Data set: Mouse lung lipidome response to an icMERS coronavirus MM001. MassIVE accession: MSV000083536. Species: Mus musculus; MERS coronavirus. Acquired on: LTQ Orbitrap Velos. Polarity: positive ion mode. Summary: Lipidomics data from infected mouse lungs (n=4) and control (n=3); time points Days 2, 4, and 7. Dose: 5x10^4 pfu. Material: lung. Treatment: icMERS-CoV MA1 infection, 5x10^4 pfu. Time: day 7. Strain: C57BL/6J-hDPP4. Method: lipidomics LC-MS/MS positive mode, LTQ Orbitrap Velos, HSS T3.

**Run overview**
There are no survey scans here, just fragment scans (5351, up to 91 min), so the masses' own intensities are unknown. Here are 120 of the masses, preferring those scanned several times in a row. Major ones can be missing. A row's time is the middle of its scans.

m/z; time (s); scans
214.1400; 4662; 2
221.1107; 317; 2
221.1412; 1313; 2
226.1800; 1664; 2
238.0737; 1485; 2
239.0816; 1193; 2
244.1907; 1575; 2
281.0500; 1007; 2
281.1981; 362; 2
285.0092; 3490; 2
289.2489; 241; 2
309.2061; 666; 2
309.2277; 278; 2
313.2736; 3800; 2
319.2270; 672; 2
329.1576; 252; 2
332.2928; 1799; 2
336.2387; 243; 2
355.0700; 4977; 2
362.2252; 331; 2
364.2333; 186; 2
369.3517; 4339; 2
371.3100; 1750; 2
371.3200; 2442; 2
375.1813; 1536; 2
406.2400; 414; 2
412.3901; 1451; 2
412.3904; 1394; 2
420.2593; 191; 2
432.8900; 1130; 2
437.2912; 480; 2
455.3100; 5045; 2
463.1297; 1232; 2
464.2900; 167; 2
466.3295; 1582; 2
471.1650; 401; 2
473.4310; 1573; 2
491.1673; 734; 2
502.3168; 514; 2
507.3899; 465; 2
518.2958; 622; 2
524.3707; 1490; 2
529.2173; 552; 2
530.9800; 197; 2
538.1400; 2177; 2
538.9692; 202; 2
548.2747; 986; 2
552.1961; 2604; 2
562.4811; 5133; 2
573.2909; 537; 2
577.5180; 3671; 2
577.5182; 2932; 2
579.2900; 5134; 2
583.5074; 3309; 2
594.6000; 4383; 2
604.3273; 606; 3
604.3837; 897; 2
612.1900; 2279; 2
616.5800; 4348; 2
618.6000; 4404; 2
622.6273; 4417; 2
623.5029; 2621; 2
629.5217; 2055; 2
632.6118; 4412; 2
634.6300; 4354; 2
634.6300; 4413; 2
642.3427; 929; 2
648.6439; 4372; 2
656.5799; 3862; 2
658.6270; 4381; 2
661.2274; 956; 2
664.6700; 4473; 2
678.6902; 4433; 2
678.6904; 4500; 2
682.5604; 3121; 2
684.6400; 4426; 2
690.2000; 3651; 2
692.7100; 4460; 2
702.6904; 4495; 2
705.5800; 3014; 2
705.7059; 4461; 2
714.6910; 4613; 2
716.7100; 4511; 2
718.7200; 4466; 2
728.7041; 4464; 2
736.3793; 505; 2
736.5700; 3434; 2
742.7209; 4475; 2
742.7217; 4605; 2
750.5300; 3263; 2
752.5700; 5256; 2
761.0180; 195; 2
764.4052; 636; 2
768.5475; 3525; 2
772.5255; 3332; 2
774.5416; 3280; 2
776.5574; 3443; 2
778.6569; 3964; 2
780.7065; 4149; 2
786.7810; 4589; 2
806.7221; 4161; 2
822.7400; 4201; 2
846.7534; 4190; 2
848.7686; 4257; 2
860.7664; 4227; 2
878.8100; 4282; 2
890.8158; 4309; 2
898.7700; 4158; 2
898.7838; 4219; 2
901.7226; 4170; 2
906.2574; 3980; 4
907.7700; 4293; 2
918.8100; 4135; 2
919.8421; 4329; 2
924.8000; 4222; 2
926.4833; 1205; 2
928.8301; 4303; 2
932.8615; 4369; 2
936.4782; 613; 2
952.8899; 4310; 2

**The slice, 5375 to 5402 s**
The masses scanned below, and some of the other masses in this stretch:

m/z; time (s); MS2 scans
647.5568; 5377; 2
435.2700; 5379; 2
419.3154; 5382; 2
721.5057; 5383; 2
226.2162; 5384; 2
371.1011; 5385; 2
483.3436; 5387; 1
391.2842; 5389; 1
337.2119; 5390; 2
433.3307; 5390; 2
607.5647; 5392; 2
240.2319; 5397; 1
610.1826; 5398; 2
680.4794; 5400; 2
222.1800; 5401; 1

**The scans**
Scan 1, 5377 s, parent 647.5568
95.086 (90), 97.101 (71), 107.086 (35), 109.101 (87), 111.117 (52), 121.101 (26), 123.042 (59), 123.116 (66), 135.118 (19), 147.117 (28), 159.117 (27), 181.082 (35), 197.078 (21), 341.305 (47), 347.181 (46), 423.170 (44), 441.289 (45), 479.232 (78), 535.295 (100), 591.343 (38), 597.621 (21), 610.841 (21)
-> Composition C39H76NaO5+; not identified further.

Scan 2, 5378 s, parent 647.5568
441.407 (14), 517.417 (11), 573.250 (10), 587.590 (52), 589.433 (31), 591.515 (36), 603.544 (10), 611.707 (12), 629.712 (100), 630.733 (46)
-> Composition C39H76NaO5+; not identified further. A better scan would help confirm this.

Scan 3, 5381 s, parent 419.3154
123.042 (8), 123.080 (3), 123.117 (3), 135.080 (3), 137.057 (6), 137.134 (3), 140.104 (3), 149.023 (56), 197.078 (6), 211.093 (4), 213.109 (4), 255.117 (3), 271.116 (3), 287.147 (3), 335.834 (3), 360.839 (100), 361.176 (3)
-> Ion C26H43O4+, likely [M+H]+ of C26H42O4; structure open.

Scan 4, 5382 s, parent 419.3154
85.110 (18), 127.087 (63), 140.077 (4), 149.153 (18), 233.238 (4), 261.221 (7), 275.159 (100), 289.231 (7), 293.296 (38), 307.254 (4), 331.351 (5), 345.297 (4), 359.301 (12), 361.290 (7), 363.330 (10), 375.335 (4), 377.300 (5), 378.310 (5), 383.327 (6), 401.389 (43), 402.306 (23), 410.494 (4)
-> Ion formula probably C26H43O4+. Much of the strong signal is not assigned to this ion.

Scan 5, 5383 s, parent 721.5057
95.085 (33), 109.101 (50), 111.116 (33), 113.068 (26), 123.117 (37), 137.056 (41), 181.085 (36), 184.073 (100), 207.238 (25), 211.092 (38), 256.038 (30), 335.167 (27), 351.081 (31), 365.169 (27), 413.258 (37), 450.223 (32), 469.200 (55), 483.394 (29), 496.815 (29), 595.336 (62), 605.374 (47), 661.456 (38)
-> Small ions: 123.117 C9H15+, 111.116 C8H15+, 109.101 C8H13+, 95.085 C7H11+.

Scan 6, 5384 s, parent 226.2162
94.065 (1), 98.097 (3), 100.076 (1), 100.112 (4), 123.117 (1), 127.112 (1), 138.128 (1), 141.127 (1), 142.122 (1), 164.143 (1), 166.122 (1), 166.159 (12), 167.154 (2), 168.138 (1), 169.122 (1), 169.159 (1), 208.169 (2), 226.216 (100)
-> Assigned product ions: 166.159 C11H20N+, 164.143 C11H18N+, 142.122 C8H16NO+, 127.112 C8H15O+, 100.112 C6H14N+, 98.097 C6H12N+. Ion C14H28NO+, likely [M+H]+ of C14H27NO; structure open.

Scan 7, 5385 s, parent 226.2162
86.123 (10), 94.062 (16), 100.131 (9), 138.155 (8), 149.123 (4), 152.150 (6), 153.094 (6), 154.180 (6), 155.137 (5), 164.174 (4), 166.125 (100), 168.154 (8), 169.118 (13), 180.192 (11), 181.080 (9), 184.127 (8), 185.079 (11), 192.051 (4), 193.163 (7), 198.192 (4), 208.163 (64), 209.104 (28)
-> Composition C14H28NO+; not identified further. A better scan would help confirm this. Much of the strong signal is not assigned to this ion.

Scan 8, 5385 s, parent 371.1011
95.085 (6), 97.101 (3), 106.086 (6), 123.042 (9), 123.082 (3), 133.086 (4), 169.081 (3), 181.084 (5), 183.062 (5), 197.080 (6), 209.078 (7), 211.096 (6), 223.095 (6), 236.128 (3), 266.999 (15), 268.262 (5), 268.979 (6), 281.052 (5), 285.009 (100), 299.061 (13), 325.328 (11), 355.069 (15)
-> Reads as siloxane background ion.

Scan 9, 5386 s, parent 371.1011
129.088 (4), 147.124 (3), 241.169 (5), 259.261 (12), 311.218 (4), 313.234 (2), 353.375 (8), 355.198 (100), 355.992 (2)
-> Reads as siloxane background ion. A better scan would help confirm this.

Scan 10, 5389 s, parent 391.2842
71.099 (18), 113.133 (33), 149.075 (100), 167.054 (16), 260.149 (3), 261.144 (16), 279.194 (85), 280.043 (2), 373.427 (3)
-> Assigned ions: 279.194 C17H27O3+, 113.133 C8H17+. Ion formula probably C24H39O4+. Much of the strong signal is not assigned to this ion.

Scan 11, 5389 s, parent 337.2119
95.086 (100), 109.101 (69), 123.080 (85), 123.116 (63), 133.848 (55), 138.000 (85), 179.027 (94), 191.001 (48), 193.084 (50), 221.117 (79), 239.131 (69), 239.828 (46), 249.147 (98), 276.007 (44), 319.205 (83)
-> Fragments: 249.147 C15H21O3+, 123.080 C8H11O+, 95.086 C7H11+. Ion formula probably C18H29N2O4+.

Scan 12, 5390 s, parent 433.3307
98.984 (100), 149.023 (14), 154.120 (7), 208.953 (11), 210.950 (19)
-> Ion formula probably C27H45O4+. A better scan would help confirm this. Much of the strong signal is not assigned to this ion.

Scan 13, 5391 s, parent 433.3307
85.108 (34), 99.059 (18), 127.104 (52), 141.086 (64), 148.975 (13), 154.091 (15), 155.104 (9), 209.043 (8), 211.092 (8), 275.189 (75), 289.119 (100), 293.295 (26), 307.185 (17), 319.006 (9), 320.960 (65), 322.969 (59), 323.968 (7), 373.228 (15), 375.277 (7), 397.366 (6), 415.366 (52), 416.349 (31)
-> Ion formula probably C27H45O4+. A better scan would help confirm this. Much of the strong signal is not assigned to this ion.

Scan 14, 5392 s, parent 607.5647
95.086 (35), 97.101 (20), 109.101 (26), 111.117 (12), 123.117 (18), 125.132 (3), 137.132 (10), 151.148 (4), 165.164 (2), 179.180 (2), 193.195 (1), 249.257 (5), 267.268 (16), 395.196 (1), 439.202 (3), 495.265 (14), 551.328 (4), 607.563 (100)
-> Ion C39H75O4+, likely [M+H-H2O]+ of C39H76O5; structure open. Class: Glycerolipids.

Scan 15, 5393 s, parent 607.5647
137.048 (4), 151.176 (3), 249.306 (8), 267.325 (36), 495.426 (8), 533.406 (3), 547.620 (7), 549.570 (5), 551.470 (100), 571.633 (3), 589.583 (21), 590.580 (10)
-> Composition C39H75O4+; not identified further. A better scan would help confirm this.

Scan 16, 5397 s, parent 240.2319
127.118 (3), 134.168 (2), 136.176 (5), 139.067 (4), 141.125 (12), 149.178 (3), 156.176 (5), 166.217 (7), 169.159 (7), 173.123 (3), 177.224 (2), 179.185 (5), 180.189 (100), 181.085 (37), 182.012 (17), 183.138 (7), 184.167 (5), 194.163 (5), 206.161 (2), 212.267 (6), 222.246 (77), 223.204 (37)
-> Fragments: 169.159 C11H21O+, 156.176 C10H22N+. Composition C15H30NO+; not identified further.

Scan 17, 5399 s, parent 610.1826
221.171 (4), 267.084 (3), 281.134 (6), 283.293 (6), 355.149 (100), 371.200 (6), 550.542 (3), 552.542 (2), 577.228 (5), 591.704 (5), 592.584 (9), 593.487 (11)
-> Reads as siloxane background ion. A better scan would help confirm this.

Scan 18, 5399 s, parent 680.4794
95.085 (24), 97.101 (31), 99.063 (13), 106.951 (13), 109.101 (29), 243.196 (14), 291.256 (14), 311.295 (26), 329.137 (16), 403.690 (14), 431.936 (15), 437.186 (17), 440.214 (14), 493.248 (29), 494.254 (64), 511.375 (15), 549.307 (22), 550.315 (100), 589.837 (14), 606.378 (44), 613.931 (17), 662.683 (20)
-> Small ions: 109.101 C8H13+, 97.101 C7H13+, 95.085 C7H11+.

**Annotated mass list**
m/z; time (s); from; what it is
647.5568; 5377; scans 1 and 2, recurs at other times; C39H76NaO5+ (perhaps background, or a peak's tail)
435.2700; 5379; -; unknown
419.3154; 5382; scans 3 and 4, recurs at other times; probably C26H42O4 [M+H]+ (perhaps background, or a peak's tail)
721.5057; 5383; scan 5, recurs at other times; unknown (perhaps background, or a peak's tail)
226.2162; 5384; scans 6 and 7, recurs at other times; probably C14H27NO [M+H]+ (perhaps background, or a peak's tail)
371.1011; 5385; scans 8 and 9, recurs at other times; probably a siloxane background ion (perhaps background, or a peak's tail)
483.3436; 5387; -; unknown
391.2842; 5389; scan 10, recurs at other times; tentatively C24H39O4+ (the spectrum may be mixed) (perhaps background, or a peak's tail)
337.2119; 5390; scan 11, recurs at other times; tentatively C18H29N2O4+ (perhaps background, or a peak's tail)
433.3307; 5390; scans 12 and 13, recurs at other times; tentatively C27H45O4+ (the spectrum may be mixed) (perhaps background, or a peak's tail)
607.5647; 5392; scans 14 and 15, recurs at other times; probably C39H76O5 [M+H-H2O]+ (perhaps background, or a peak's tail)
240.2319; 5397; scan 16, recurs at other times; probably C15H30NO+ (perhaps background, or a peak's tail)
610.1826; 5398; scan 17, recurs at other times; probably a siloxane background ion (perhaps background, or a peak's tail)
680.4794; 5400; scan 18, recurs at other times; unknown (perhaps background, or a peak's tail)
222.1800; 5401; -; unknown